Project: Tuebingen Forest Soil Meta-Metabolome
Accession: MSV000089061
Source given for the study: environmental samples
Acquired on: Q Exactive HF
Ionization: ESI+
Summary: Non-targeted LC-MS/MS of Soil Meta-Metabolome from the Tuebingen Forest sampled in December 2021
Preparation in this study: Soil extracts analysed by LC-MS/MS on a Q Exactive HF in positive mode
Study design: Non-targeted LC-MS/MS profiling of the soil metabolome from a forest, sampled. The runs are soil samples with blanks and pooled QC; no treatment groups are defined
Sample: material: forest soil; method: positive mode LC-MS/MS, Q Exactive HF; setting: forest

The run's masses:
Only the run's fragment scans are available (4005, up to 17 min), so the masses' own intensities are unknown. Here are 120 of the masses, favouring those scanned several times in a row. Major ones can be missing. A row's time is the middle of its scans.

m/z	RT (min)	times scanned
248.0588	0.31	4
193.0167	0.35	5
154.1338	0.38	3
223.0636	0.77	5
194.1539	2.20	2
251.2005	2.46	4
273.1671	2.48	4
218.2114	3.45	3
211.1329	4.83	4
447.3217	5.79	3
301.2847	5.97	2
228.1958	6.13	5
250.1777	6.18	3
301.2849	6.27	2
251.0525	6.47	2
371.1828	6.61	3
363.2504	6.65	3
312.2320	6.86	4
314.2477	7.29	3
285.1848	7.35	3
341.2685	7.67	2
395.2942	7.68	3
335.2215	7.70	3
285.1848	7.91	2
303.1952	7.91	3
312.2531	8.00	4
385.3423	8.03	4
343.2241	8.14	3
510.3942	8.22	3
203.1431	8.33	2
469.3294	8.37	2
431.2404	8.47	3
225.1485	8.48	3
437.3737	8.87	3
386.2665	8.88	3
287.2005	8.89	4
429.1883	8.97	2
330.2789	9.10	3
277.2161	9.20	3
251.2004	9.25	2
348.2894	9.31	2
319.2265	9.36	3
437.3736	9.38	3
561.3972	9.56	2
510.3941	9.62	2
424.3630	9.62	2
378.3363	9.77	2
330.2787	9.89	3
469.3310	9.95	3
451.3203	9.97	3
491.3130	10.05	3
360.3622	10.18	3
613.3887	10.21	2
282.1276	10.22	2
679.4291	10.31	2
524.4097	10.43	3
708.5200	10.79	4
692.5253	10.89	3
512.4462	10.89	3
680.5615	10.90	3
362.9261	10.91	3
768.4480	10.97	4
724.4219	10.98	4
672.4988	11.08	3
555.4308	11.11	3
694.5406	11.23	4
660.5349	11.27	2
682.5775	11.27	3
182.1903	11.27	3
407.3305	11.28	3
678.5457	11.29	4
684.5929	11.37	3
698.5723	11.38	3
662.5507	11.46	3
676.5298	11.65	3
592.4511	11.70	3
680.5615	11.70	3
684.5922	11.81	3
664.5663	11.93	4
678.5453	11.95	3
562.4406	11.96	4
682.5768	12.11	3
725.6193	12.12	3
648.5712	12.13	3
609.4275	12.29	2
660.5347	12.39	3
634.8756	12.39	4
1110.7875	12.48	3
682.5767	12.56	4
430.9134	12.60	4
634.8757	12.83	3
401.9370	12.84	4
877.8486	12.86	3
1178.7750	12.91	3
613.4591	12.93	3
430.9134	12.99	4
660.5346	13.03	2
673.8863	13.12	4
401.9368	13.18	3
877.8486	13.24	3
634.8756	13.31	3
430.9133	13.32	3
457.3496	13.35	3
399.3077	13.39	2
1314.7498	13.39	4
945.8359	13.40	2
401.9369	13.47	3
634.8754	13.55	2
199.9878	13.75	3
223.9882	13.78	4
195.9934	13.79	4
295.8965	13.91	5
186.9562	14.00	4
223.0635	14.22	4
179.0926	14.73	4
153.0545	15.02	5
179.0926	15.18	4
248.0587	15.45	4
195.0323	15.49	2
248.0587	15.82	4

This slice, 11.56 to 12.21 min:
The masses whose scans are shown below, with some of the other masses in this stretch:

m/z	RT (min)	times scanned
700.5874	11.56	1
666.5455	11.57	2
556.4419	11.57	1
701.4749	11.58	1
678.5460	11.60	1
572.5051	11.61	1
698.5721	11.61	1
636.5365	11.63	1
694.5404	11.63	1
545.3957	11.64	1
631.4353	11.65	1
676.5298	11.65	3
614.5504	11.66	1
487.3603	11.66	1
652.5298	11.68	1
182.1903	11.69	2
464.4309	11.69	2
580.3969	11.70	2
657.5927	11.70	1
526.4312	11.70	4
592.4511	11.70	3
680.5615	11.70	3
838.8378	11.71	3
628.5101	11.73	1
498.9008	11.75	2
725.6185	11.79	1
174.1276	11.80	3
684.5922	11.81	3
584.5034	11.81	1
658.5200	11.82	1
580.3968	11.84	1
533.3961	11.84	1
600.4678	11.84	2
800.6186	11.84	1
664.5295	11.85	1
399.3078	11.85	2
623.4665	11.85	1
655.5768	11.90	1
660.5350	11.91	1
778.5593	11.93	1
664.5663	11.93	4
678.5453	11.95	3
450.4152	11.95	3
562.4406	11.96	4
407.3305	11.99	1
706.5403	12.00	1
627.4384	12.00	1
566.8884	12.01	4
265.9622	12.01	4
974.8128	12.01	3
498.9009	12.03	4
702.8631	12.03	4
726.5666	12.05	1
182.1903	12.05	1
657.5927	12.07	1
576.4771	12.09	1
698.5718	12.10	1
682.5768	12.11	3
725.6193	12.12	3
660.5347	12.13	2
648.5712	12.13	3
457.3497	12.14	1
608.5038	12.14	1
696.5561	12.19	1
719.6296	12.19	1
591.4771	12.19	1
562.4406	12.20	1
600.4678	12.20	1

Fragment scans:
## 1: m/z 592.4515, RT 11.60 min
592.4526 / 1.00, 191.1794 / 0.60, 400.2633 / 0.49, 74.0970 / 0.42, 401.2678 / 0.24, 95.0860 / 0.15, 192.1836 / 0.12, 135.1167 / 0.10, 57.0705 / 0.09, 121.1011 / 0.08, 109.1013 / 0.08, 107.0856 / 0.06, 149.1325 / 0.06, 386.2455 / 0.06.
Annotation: Fragments with one fitting formula: 149.1325 C11H17+, 109.1013 C8H13+, 107.0856 C8H11+, 95.0860 C7H11+. No formula scored well. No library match.

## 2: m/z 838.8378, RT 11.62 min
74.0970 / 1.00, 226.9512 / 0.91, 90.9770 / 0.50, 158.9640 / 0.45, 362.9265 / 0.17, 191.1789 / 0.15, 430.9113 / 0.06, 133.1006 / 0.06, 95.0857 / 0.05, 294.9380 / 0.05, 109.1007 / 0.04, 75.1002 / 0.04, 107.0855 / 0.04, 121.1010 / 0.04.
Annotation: Fragments with one fitting formula: 95.0857 C7H11+, 74.0970 C4H12N+. No formula scored well. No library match.

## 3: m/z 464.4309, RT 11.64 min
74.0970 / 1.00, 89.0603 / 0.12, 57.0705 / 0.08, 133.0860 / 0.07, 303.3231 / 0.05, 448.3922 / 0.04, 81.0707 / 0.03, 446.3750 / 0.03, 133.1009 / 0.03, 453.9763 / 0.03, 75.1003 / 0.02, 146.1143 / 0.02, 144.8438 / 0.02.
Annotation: Fragments with one fitting formula: 74.0970 C4H12N+. No formula scored well. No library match.

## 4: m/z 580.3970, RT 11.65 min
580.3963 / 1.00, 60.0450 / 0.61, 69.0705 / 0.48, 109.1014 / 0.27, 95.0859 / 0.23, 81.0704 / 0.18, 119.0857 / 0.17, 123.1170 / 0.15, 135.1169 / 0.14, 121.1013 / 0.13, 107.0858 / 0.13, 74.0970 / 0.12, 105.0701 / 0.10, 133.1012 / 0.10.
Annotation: Fragments with one fitting formula: 123.1170 C9H15+, 119.0857 C9H11+, 109.1014 C8H13+, 107.0858 C8H11+, 105.0701 C8H9+, 95.0859 C7H11+, 81.0704 C6H9+. No formula scored well. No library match.

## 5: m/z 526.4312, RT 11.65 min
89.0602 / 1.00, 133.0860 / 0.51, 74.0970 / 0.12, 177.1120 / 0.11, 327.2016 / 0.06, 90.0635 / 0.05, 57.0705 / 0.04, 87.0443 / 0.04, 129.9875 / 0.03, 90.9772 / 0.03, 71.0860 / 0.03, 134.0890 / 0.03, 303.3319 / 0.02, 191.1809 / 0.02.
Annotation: Tentative composition C27H60NO8+.
Fragment ions: 327.2016 C14H31O8+
Structure candidates for C27H56O8 [M+NH4]+, most likely first: 0.24 CCCCCCCCCCCCCOCCOCCOCCOCCOCCOCCOCCO | 0.03 CC(C)CCCCCCCCCCOCCOCCOCCOCCOCCOCCOCCO | 0.03 CCCCCCCCCCCC(C)OCCOCCOCCOCCOCCOCCOCCO (in silico) | 0.70 not listed

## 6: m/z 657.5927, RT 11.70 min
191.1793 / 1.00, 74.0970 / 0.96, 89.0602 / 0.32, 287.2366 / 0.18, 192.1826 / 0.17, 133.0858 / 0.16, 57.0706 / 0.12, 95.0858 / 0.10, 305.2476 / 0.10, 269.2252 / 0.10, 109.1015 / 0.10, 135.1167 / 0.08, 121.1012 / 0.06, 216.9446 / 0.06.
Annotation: Fragments with one fitting formula: 109.1015 C8H13+, 95.0858 C7H11+, 89.0602 C4H9O2+, 74.0970 C4H12N+. Commonly read as 89.0602 (polyethylene glycol unit), though other structures fit. No formula scored well. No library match.

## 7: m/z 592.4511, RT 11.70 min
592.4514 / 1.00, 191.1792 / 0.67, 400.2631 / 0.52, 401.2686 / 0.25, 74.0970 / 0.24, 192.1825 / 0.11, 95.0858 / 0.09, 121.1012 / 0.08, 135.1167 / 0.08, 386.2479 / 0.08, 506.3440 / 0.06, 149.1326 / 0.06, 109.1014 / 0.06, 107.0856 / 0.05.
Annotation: Fragments with one fitting formula: 149.1326 C11H17+, 109.1014 C8H13+, 107.0856 C8H11+, 95.0858 C7H11+. No formula scored well. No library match.

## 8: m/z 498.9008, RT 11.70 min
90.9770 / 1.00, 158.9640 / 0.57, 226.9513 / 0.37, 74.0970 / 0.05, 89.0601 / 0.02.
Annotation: Reads as salt cluster ion.

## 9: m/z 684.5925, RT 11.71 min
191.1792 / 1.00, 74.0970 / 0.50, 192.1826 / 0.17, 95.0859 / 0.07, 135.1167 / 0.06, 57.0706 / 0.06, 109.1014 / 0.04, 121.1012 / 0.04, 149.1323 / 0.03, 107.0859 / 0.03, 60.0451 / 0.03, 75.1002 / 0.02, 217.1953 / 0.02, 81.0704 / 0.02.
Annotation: Tentative composition C44H78NO4+.
Fragment ions: 191.1792 C14H23+ | 109.1014 C8H13+ | 95.0859 C7H11+ | 57.0706 C4H9+

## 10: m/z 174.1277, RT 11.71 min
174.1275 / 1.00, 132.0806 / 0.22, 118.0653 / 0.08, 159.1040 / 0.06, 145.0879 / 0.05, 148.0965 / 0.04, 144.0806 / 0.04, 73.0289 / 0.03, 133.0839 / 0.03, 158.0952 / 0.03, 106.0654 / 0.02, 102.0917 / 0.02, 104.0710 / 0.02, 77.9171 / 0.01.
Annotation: Ion C12H16N+, likely [M+H]+ of C12H15N; structure open. This scan alone may not settle the call.
Fragment ions: 174.1275 precursor | 159.1040 C11H13N+• | 145.0879 C10H11N+• | 144.0806 C10H10N+ | 132.0806 C9H10N+ | 118.0653 C8H8N+ | 106.0654 C7H8N+
Structure candidates for C12H15N [M+H]+, most likely first: 0.39 2,2,4-Trimethyl-1,2-dihydroquinoline, CC1=CC(C)(C)Nc2ccccc21 | 0.03 2,3,3a,4,5,6-hexahydro-1H-benzo[de]quinoline, c1cc2c3c(c1)NCCC3CCC2 | 0.58 not listed

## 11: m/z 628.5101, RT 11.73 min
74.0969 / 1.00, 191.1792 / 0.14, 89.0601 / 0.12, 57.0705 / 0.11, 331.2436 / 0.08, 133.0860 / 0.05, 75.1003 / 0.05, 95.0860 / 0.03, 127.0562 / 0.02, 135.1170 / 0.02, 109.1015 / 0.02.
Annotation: Fragments with one fitting formula: 89.0601 C4H9O2+, 74.0969 C4H12N+. No formula scored well. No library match.

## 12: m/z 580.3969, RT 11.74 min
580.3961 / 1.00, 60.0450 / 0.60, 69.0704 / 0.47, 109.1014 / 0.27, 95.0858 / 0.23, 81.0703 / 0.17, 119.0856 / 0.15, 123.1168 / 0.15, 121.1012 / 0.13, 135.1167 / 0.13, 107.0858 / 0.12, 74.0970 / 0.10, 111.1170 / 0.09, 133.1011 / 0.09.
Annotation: Fragments with one fitting formula: 123.1168 C9H15+, 119.0856 C9H11+, 111.1170 C8H15+, 109.1014 C8H13+, 107.0858 C8H11+, 95.0858 C7H11+, 81.0703 C6H9+, 74.0970 C4H12N+. No formula scored well. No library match.

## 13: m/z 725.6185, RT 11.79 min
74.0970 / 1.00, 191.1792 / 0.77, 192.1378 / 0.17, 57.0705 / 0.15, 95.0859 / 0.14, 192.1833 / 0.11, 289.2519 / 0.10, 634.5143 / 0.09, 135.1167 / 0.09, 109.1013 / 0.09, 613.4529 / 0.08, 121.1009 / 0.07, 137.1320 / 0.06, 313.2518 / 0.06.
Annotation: Fragments with one fitting formula: 109.1013 C8H13+, 95.0859 C7H11+, 74.0970 C4H12N+. No formula scored well. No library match.

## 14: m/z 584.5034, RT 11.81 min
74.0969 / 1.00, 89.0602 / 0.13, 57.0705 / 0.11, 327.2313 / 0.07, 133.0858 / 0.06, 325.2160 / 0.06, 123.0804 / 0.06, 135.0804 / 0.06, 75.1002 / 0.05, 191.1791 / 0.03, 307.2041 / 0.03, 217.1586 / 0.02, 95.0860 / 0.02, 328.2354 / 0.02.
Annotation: Tentative composition C38H66NO3+. Another ion of the same compound would help confirm this.
Fragment ions: 327.2313 C22H31O2+ | 135.0804 C9H11O+ | 123.0804 C8H11O+ | 74.0969 C4H12N+ | 57.0705 C4H9+

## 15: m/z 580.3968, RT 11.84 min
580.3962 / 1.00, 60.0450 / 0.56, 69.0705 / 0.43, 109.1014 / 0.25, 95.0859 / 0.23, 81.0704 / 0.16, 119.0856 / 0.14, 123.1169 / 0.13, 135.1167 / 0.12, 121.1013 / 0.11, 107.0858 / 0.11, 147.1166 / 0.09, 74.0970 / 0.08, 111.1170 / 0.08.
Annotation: Fragments with one fitting formula: 147.1166 C11H15+, 123.1169 C9H15+, 119.0856 C9H11+, 111.1170 C8H15+, 109.1014 C8H13+, 107.0858 C8H11+, 95.0859 C7H11+, 81.0704 C6H9+, 74.0970 C4H12N+. No formula scored well. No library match.

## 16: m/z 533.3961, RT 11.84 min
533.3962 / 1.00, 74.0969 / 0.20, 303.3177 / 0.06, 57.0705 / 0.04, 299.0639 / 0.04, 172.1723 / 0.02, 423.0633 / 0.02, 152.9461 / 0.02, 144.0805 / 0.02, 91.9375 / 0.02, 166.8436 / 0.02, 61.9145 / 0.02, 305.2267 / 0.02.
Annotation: Fragments with one fitting formula: 144.0805 C10H10N+, 74.0969 C4H12N+. No formula scored well. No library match.

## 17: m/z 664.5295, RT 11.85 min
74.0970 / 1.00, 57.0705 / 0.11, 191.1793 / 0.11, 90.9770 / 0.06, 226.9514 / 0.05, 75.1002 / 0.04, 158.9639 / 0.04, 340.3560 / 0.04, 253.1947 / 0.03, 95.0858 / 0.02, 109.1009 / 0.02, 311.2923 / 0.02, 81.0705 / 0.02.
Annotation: Formula candidates: C43H70NO4+, score 0.72. If C43H70NO4+: fragment formulas: 191.1793 C14H23+, 74.0970 C4H12N+, 57.0705 C4H9+. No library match.

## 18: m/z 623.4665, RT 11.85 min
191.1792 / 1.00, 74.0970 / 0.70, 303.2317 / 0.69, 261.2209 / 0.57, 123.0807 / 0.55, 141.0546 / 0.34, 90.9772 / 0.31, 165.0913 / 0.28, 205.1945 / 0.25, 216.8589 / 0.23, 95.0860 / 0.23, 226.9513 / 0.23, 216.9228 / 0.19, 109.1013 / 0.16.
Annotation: Tentative composition C40H63O5+.
Fragment ions: 303.2317 C20H31O2+ | 261.2209 C18H29O+ | 205.1945 C15H25+ | 191.1792 C14H23+ | 165.0913 C10H13O2+ | 141.0546 C7H9O3+ | 123.0807 C8H11O+ | 109.1013 C8H13+ | 95.0860 C7H11+

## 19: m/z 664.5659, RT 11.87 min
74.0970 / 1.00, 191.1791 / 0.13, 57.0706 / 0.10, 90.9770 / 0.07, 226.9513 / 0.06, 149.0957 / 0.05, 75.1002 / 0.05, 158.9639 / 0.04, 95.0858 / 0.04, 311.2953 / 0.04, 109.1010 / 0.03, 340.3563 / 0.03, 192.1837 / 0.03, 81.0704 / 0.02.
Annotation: Tentative composition C42H75NNaO3+. Another ion of the same compound would help confirm this.
Fragment ions: 191.1791 C14H23+ | 149.0957 C10H13O+ | 74.0970 C4H12N+ | 57.0706 C4H9+

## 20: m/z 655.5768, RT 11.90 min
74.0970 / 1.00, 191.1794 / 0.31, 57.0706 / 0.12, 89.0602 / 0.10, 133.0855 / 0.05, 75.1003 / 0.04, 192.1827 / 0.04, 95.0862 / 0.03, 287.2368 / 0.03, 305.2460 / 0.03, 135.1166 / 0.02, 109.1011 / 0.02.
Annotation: Fragments with one fitting formula: 89.0602 C4H9O2+, 74.0970 C4H12N+. No formula scored well. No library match.

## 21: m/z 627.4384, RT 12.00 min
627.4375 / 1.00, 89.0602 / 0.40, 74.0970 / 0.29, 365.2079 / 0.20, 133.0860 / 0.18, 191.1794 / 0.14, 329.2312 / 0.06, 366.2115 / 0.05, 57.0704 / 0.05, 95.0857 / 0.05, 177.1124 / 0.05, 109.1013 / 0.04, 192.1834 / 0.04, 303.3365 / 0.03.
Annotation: Tentative composition C40H60NaO4+. Another ion of the same compound would help confirm this.
Fragment ions: 627.4375 precursor | 191.1794 C14H23+ | 109.1013 C8H13+ | 95.0857 C7H11+ | 57.0704 C4H9+

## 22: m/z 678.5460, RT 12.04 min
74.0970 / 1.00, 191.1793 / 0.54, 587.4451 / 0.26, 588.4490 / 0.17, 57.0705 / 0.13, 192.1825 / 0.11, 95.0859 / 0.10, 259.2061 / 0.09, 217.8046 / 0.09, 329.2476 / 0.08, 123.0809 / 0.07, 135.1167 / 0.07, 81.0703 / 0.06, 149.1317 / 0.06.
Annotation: Fragments with one fitting formula: 123.0809 C8H11O+, 95.0859 C7H11+, 81.0703 C6H9+. No formula scored well. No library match.

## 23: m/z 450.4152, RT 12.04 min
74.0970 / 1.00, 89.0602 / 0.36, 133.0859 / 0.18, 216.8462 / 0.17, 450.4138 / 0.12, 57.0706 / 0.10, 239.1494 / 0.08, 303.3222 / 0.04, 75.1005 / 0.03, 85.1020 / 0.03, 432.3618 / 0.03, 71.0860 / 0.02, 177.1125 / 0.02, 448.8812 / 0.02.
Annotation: Tentative composition C25H56NO5+.
Fragment ions: 450.4138 precursor | 57.0706 C4H9+

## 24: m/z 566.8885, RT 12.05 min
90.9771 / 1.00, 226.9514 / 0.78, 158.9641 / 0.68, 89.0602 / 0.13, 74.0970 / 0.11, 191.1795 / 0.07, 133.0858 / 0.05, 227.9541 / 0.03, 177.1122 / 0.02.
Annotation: Reads as salt cluster ion.

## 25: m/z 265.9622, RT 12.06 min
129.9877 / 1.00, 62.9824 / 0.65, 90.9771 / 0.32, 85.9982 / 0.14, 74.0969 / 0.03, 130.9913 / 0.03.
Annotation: Reads as inorganic or metal-containing ion.

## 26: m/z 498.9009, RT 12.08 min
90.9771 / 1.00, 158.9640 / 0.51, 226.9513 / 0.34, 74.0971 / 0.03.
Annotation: Reads as salt cluster ion.

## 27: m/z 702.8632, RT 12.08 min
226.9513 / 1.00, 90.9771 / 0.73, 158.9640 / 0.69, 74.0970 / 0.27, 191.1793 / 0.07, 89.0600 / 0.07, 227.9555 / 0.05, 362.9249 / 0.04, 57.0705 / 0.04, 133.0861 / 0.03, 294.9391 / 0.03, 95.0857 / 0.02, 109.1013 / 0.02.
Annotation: Fragments with one fitting formula: 89.0600 C4H9O2+, 74.0970 C4H12N+. No formula scored well. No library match.

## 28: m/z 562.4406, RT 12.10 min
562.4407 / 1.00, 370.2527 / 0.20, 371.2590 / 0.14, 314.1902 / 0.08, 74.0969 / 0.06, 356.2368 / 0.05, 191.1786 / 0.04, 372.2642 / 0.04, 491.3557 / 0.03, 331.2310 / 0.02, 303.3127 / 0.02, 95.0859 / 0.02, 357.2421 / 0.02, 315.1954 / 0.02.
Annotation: Fragments with one fitting formula: 95.0859 C7H11+, 74.0969 C4H12N+. No formula scored well. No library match.

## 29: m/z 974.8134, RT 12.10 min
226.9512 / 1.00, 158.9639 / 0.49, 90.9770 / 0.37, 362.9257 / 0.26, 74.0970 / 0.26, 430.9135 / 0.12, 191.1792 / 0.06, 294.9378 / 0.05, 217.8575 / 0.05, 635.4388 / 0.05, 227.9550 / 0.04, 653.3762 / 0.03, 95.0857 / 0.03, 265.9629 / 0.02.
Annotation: Reads as salt cluster ion.

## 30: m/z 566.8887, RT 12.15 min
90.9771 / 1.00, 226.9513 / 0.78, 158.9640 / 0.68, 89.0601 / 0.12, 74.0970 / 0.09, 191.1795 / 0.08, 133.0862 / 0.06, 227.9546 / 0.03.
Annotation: Reads as salt cluster ion.

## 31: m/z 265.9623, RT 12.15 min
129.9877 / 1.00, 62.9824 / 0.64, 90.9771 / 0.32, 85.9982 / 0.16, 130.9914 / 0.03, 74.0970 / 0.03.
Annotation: Reads as inorganic or metal-containing ion.

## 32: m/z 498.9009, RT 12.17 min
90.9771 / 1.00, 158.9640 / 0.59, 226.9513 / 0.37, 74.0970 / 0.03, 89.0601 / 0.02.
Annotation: Reads as salt cluster ion.

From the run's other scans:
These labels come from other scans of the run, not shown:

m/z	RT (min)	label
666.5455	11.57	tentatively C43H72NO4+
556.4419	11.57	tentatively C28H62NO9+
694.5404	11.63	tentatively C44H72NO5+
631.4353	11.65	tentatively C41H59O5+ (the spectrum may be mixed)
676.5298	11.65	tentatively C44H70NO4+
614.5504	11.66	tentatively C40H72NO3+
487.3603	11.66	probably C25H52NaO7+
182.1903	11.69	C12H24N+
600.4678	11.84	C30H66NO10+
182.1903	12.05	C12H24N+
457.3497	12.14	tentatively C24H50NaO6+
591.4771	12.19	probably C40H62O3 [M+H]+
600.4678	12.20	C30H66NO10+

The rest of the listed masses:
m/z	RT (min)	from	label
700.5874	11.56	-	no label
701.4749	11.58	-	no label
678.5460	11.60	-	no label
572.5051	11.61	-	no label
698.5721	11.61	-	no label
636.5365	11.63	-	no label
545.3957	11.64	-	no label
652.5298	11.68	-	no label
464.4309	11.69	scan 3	no label
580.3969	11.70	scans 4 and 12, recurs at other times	no label (perhaps background, or a peak's tail)
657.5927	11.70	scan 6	no label
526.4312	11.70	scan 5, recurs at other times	tentatively C27H60NO8+ (perhaps background, or a peak's tail)
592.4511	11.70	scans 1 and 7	no label
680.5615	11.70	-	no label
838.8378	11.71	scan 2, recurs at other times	no label (perhaps background, or a peak's tail)
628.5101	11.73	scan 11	no label
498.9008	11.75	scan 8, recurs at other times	probably a salt cluster ion (perhaps background, or a peak's tail)
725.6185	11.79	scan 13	no label
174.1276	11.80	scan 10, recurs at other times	probably C12H15N [M+H]+ (perhaps background, or a peak's tail)
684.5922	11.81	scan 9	tentatively C44H78NO4+
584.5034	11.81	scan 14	tentatively C38H66NO3+
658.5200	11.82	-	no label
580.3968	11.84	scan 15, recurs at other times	no label (perhaps background, or a peak's tail)
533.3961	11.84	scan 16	no label
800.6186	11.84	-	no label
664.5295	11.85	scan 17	no label
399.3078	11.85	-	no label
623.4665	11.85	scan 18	tentatively C40H63O5+
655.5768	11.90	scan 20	no label
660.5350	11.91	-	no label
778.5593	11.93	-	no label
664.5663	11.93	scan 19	tentatively C42H75NNaO3+
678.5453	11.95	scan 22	no label
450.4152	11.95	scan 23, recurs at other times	tentatively C25H56NO5+ (perhaps background, or a peak's tail)
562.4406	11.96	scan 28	no label
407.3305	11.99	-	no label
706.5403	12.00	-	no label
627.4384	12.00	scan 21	tentatively C40H60NaO4+
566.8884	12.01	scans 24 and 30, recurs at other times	probably a salt cluster ion (perhaps background, or a peak's tail)
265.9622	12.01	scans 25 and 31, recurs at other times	probably an inorganic or metal-containing ion (perhaps background, or a peak's tail)
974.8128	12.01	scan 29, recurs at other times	probably a salt cluster ion (perhaps background, or a peak's tail)
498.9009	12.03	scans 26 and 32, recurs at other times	probably a salt cluster ion (perhaps background, or a peak's tail)
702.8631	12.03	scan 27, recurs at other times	no label (perhaps background, or a peak's tail)
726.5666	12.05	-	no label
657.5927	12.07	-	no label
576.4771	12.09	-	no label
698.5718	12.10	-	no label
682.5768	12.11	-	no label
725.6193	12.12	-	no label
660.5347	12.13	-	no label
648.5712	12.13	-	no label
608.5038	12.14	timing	probably [M+NH4]+ of the molecule that gives 591.4771 (C40H62O3)
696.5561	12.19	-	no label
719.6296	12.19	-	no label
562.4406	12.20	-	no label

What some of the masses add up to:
- At 12.19 min, 2 masses probably come from one molecule, C40H62O3: 591.4771 [M+H]+ and 608.5038 [M+NH4]+.